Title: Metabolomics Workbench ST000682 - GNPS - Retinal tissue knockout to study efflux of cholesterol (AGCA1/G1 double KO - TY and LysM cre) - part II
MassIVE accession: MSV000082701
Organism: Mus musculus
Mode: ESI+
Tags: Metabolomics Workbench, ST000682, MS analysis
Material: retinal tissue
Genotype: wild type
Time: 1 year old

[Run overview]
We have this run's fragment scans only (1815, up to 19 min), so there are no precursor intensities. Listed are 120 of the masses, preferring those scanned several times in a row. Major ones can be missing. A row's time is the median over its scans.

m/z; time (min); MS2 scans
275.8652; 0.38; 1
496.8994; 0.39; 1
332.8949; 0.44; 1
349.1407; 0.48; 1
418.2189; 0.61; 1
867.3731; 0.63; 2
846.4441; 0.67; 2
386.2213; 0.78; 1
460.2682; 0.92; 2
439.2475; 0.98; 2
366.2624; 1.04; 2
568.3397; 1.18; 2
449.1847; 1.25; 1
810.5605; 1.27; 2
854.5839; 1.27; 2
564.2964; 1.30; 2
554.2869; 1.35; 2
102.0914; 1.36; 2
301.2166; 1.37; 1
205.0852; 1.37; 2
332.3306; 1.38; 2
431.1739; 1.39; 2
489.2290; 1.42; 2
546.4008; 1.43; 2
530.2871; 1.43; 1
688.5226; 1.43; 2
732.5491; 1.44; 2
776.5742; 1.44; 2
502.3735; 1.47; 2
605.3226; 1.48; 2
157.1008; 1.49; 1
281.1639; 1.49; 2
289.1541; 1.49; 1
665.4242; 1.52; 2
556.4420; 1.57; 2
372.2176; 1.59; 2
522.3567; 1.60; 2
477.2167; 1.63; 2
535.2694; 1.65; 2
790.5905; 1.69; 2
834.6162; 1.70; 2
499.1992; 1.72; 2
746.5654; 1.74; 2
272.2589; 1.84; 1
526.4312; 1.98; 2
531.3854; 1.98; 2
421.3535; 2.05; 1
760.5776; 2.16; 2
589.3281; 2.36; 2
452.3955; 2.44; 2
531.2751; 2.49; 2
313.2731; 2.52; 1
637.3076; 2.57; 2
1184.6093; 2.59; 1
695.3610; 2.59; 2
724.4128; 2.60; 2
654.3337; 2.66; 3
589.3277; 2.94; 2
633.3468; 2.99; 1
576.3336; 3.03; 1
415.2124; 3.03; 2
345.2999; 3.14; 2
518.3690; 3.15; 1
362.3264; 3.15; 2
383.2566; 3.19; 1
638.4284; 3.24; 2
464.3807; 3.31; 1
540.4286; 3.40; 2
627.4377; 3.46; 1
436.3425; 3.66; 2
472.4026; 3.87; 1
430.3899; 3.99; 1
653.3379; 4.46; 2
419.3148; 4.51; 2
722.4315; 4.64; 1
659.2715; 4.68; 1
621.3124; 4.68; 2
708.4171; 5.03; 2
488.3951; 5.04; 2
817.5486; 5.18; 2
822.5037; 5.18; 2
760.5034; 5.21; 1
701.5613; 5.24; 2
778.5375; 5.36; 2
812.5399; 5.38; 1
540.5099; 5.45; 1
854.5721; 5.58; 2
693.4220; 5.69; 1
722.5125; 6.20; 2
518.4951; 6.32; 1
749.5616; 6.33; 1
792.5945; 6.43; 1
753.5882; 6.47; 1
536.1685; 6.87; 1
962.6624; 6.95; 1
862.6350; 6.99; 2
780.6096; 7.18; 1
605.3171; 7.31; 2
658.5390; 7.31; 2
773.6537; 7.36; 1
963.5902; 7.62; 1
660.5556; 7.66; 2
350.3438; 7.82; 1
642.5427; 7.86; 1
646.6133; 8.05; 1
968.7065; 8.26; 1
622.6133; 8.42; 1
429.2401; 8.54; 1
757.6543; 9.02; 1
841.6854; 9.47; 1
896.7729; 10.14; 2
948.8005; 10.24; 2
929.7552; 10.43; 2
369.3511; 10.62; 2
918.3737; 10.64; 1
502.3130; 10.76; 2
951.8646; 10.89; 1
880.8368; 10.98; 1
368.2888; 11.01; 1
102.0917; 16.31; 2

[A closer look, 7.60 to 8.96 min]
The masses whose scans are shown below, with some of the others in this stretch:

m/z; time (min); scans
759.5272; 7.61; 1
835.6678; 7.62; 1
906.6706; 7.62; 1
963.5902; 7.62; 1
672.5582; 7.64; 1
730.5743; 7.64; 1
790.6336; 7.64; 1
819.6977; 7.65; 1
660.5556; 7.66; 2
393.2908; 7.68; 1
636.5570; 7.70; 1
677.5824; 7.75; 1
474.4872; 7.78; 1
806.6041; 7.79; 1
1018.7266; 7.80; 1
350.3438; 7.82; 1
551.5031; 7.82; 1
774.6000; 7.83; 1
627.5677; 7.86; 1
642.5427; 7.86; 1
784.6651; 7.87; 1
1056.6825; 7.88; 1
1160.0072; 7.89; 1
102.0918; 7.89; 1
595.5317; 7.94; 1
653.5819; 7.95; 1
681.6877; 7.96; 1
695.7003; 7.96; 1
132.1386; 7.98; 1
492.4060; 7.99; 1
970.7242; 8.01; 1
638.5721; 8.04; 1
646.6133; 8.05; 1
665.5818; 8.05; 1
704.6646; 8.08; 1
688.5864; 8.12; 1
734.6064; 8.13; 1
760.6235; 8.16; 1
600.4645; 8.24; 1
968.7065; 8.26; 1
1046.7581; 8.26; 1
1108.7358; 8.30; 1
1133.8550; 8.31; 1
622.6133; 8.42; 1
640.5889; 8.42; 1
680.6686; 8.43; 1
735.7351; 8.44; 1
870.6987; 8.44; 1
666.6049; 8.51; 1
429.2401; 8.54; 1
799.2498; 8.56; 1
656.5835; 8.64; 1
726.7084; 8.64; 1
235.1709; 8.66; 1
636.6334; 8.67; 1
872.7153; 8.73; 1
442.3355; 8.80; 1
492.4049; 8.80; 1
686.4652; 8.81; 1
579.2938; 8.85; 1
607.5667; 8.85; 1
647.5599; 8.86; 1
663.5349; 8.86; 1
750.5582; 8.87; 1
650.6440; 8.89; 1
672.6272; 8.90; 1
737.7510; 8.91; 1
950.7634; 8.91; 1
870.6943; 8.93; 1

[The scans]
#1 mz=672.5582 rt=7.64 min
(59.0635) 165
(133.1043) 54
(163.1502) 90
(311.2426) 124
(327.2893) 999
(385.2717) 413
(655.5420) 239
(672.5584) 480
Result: Tentative composition C42H74NO5+.
Peak assignments: 672.5584: C42H74NO5+ precursor | 385.2717: C25H37O3+ | 327.2893: C20H39O3+

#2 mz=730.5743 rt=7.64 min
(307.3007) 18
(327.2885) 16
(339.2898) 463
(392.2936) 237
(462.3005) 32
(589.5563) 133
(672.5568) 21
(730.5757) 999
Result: The ion is C41H81NO7P+. Confidence 1.00. Likely class: Glycerophospholipids.
Peak assignments: 730.5757: C41H81NO7P+ precursor | 589.5563: C39H73O3+ loss of C2H8NO4P | 462.3005: C23H45NO6P+ | 339.2898: C21H39O3+

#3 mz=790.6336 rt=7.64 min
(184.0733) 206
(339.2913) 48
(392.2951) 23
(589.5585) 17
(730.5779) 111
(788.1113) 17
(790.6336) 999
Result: Lipid: PC 36:0 (C44H88NO8P, [M+H]+).
Peak assignments: 790.6336: C44H89NO8P+ precursor | 730.5779: C41H81NO7P+ loss of C3H8O | 339.2913: C21H39O3+ | 184.0733: C5H15NO4P+

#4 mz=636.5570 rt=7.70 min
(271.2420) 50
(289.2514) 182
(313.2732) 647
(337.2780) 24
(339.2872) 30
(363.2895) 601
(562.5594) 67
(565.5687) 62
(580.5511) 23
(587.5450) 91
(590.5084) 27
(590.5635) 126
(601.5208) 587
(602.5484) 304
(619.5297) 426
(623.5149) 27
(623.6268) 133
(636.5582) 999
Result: The ion is C39H74NO5+. Confidence 1.00. Likely class: Glycerolipids.
Peak assignments: 636.5582: C39H74NO5+ precursor | 619.5297: C39H71O5+ loss of NH3 | 601.5208: C39H69O4+ loss of H2O + NH3 | 562.5594: C37H72NO2+ loss of C2H2O3 | 363.2895: C23H39O3+ | 339.2872: C21H39O3+ | 313.2732: C19H37O3+ | 289.2514: C20H33O+ | 271.2420: C20H31+

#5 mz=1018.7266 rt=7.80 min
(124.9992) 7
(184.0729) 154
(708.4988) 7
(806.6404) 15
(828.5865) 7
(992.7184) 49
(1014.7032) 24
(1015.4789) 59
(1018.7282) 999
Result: Probably PC 54:12, C62H100NO8P, as [M+H]+. Confidence 0.87.
Peak assignments: 1018.7282: C62H101NO8P+ precursor | 992.7184: C60H99NO8P+ loss of C2H2 | 828.5865: C49H83NO7P+ loss of C13H18O | 184.0729: C5H15NO4P+ | 124.9992: C2H6O4P+

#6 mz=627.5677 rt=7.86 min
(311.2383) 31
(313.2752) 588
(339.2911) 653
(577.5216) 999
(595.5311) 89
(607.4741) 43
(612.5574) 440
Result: The ion is C37H75N2O5+. Another ion of the same compound would help confirm this.

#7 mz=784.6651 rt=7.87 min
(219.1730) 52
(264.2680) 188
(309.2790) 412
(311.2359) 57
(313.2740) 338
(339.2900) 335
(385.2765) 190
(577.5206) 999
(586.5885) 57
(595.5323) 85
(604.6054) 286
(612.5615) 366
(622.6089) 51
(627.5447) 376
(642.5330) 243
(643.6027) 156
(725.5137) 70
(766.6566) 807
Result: Lipid HexCer 40:1;O2 (C46H89NO8, [M+H]+); chains and positions are not fixed. Confidence 0.92.
Peak assignments: 766.6566: C46H88NO7+ loss of H2O | 643.6027: C43H79O3+ | 642.5330: C37H72NO7+ loss of C9H18O | 604.6054: C40H78NO2+ loss of C6H12O6 | 595.5323: C37H71O5+ loss of C9H19NO3 | 586.5885: C40H76NO+ loss of C6H14O7 | 577.5206: C37H69O4+ | 339.2900: C21H39O3+ | 313.2740: C19H37O3+ | 311.2359: C22H31O+ | 309.2790: C20H37O2+ | 264.2680: C18H34N+ | 219.1730: C15H23O+

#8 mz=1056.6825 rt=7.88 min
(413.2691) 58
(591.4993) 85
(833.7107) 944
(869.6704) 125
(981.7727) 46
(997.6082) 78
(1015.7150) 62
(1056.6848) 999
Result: Appears at about the same time as scan 5, and together they fit one molecule, C62H100NO8P, as [M+H]+ there and [M+K]+ here. Probably PC 54:12, C62H100NO8P, as [M+K]+. Another ion of the same compound would help confirm this. Confidence 0.78.
Peak assignments: 1056.6848: C62H100KNO8P+ precursor | 997.6082: C59H91KO8P+ loss of C3H9N

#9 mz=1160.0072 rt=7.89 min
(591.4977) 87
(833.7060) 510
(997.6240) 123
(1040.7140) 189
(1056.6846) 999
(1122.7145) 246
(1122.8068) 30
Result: The ion is C70H136NaO10+. Another ion of the same compound would help confirm this. Much of the strong signal is not assigned to this ion.

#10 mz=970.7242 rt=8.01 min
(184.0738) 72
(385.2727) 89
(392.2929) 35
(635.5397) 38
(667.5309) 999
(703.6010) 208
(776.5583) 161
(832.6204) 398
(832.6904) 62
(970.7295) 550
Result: A weak lead: PC 50:8, C58H100NO8P, [M+H]+. Confidence 0.64.
Peak assignments: 970.7295: C58H101NO8P+ precursor | 832.6904: C51H95NO5P+ loss of C7H6O3 | 832.6204: C49H87NO7P+ loss of C9H14O | 776.5583: C45H79NO7P+ loss of C13H22O | 184.0738: C5H15NO4P+

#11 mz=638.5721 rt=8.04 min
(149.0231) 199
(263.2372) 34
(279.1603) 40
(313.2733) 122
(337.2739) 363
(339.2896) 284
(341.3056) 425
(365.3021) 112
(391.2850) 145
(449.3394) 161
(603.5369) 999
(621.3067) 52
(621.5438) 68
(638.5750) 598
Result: [M+NH4]+ of DG 36:2, C39H72O5 (rule-based lipid annotation). Sum composition; the individual chains are not resolved.
Peak assignments: 638.5750: C39H76NO5+ precursor | 621.5438: C39H73O5+ loss of NH3 | 603.5369: C39H71O4+ loss of H2O + NH3 | 341.3056: C21H41O3+ | 339.2896: C21H39O3+ | 337.2739: C21H37O3+ | 313.2733: C19H37O3+ | 279.1603: C16H23O4+ | 149.0231: C8H5O3+

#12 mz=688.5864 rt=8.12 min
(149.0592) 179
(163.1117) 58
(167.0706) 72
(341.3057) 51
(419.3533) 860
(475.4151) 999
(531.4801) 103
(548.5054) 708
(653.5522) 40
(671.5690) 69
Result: The ion is C43H78NO5+. Confidence 0.93. Likely class: Glycerolipids.
Peak assignments: 548.5054: C35H66NO3+ loss of C8H12O2 | 531.4801: C35H63O3+ loss of C8H15NO2 | 475.4151: C31H55O3+ | 419.3533: C27H47O3+ | 341.3057: C21H41O3+ | 167.0706: C9H11O3+ | 163.1117: C11H15O+ | 149.0592: C9H9O2+

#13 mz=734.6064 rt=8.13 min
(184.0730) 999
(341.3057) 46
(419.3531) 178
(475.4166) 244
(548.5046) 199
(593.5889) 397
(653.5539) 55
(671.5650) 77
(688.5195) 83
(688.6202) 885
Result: Tentative composition C41H85NO7P+. Confidence 0.77. Likely class: Glycerophospholipids.
Peak assignments: 593.5889: C39H77O3+ loss of C2H8NO4P | 341.3057: C21H41O3+ | 184.0730: C5H15NO4P+

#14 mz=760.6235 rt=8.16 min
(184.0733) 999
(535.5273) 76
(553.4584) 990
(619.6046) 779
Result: The ion is C43H87NO7P+. Confidence 0.99. Likely class: Glycerophospholipids.
Peak assignments: 619.6046: C41H79O3+ loss of C2H8NO4P | 553.4584: C30H66O6P+ | 184.0733: C5H15NO4P+

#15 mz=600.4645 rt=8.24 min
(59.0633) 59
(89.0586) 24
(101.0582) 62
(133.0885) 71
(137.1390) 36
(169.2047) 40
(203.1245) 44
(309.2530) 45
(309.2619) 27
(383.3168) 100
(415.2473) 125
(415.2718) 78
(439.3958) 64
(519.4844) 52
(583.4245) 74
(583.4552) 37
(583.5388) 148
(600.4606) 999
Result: Fragments with one fitting formula: 89.0586 C4H9O2+. Possible markers: 89.0586 (polyethylene glycol unit).

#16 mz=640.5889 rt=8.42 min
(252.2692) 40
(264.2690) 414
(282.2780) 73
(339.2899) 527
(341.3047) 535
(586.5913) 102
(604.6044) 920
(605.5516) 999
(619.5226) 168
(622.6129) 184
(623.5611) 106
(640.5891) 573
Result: The ion is C39H78NO5+. Confidence 1.00. Likely class: Glycerolipids.
Peak assignments: 640.5891: C39H78NO5+ precursor | 623.5611: C39H75O5+ loss of NH3 | 605.5516: C39H73O4+ loss of H2O + NH3 | 341.3047: C21H41O3+ | 339.2899: C21H39O3+ | 282.2780: C18H36NO+ | 264.2690: C18H34N+

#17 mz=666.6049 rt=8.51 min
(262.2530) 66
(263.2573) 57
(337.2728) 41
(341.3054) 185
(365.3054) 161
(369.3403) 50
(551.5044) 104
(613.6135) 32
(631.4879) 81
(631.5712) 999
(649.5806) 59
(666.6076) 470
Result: C41H80NO5+; most likely C41H76O5 as [M+NH4]+. No structure assigned. Confidence 0.96. Likely class: Glycerolipids.
Peak assignments: 666.6076: C41H80NO5+ precursor | 649.5806: C41H77O5+ loss of NH3 | 631.5712: C41H75O4+ loss of H2O + NH3 | 551.5044: C35H67O4+ loss of C6H13NO | 365.3054: C23H41O3+ | 341.3054: C21H41O3+ | 337.2728: C21H37O3+ | 262.2530: C18H32N+

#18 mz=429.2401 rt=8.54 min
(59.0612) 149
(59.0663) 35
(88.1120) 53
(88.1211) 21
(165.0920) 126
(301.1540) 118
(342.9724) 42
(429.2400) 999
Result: Fragments with one fitting formula: 88.1120 C5H14N+, 59.0612 C2H7N2+. Ranked ion formulas (unconfirmed): C24H33N2O5+, score 0.19.

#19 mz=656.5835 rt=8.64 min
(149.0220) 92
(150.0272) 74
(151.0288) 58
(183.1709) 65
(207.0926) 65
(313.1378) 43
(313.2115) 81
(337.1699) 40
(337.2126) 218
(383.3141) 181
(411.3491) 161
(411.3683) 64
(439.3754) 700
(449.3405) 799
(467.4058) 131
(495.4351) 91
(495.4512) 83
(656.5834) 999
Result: Level 3: TG 36:0 | C39H74O6 | [M+NH4]+.
Peak assignments: 656.5834: C39H78NO6+ precursor | 439.3754: C27H51O4+ | 411.3491: C25H47O4+ | 383.3141: C23H43O4+

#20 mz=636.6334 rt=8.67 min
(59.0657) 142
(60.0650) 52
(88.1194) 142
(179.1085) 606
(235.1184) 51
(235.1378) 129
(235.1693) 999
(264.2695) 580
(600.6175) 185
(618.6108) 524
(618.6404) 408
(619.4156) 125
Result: The ion is C41H82NO3+. A better scan would help confirm this.

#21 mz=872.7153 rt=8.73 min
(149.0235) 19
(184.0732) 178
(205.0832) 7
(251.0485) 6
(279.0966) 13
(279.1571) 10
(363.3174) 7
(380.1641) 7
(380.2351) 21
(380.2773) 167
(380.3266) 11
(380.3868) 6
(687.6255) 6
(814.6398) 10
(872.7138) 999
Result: Lipid: PC 42:1 (C50H98NO8P, [M+H]+).
Peak assignments: 872.7138: C50H99NO8P+ precursor | 380.3266: C20H47NO3P+ | 184.0732: C5H15NO4P+ | 149.0235: C8H5O3+

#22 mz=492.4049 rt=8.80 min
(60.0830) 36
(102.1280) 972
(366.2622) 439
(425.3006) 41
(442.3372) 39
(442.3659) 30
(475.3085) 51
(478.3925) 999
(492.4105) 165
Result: The ion is C30H54NO4+. Confidence 0.96.
Peak assignments: 492.4105: C30H54NO4+ precursor | 478.3925: C29H52NO4+ loss of CH2 | 366.2622: C21H36NO4+ loss of C9H18 | 102.1280: C6H16N+

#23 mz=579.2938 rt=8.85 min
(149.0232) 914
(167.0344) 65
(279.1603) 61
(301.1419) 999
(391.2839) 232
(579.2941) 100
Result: The ion is C32H44NaO8+. Confidence 0.98. Likely class: Benzene and substituted derivatives.
Peak assignments: 579.2941: C32H44NaO8+ precursor | 279.1603: C16H23O4+ | 167.0344: C8H7O4+ | 149.0232: C8H5O3+

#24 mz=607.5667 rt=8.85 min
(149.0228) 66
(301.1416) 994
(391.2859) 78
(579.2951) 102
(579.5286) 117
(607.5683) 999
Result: Ranked ion formulas (unconfirmed): C39H75O4+, score 0.60. The first would be C39H74O4 as [M+H]+.

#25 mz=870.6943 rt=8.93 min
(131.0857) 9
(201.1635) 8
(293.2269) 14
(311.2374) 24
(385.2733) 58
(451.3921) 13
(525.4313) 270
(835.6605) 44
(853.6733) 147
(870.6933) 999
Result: Losses from the precursor: H2O + NH3 to 835.6605. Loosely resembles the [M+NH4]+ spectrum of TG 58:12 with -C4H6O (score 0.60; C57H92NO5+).

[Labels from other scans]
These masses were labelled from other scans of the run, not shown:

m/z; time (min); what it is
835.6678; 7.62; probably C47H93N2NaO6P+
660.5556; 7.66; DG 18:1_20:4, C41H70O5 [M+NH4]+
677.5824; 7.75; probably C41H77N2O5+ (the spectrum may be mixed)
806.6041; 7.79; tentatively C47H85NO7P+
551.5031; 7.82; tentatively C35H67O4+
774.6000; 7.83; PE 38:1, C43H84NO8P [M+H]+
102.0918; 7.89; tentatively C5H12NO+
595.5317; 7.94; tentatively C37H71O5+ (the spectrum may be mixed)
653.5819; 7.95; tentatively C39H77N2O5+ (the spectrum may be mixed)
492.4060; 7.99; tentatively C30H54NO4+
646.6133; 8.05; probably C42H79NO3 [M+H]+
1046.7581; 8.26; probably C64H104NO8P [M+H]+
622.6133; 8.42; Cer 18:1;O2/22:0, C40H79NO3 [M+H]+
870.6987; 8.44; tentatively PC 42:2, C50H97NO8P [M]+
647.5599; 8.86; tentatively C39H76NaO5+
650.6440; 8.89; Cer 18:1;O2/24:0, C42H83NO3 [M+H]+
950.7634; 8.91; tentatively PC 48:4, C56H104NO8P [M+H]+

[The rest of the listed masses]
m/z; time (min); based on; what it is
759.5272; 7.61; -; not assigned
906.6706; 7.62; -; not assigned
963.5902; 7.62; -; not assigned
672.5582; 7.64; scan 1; tentatively C42H74NO5+
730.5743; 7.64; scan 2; C41H81NO7P+
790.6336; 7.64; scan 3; PC 36:0, C44H88NO8P [M+H]+
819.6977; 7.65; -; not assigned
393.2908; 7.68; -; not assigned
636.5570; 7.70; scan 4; C39H74NO5+
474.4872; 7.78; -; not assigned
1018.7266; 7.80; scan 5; likely PC 54:12, C62H100NO8P [M+H]+
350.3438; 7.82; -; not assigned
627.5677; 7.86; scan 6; probably C37H75N2O5+
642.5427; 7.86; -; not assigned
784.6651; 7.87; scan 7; HexCer 40:1;O2, C46H89NO8 [M+H]+
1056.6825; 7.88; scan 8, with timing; probably [M+K]+ of the molecule that gives 1018.7266 (likely PC 54:12)
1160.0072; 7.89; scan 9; probably C70H136NaO10+ (the spectrum may be mixed)
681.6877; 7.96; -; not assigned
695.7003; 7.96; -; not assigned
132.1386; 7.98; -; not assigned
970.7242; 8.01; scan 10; tentatively PC 50:8, C58H100NO8P [M+H]+
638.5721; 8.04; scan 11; DG 36:2, C39H72O5 [M+NH4]+
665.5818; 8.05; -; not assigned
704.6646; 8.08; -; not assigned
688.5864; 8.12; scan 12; C43H78NO5+
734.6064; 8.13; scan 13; tentatively C41H85NO7P+
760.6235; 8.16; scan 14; C43H87NO7P+
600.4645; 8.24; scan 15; not assigned
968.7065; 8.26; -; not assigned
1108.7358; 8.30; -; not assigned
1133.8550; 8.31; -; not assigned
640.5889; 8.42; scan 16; C39H78NO5+
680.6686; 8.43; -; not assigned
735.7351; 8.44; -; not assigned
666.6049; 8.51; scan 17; probably C41H76O5 [M+NH4]+
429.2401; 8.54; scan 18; not assigned
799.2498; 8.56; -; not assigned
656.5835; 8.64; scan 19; TG 36:0, C39H74O6 [M+NH4]+
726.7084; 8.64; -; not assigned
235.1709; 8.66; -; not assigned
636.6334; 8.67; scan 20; probably C41H82NO3+
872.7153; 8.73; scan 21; PC 42:1, C50H98NO8P [M+H]+
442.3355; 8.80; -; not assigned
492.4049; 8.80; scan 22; C30H54NO4+
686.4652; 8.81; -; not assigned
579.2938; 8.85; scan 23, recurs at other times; C32H44NaO8+ (perhaps background, or a peak's tail)
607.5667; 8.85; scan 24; not assigned
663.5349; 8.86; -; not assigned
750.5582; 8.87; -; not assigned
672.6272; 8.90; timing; probably [M+Na]+ of the molecule that gives 650.6440 (Cer 18:1;O2/24:0)
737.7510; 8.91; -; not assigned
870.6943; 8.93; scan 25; not assigned

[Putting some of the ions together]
- At 7.80 min, 2 masses probably come from one molecule, likely PC 54:12 (C62H100NO8P): 1018.7266 [M+H]+ and 1056.6825 [M+K]+.
- At 8.89 min, 2 masses probably come from one molecule, Cer 18:1;O2/24:0 (C42H83NO3): 650.6440 [M+H]+ and 672.6272 [M+Na]+.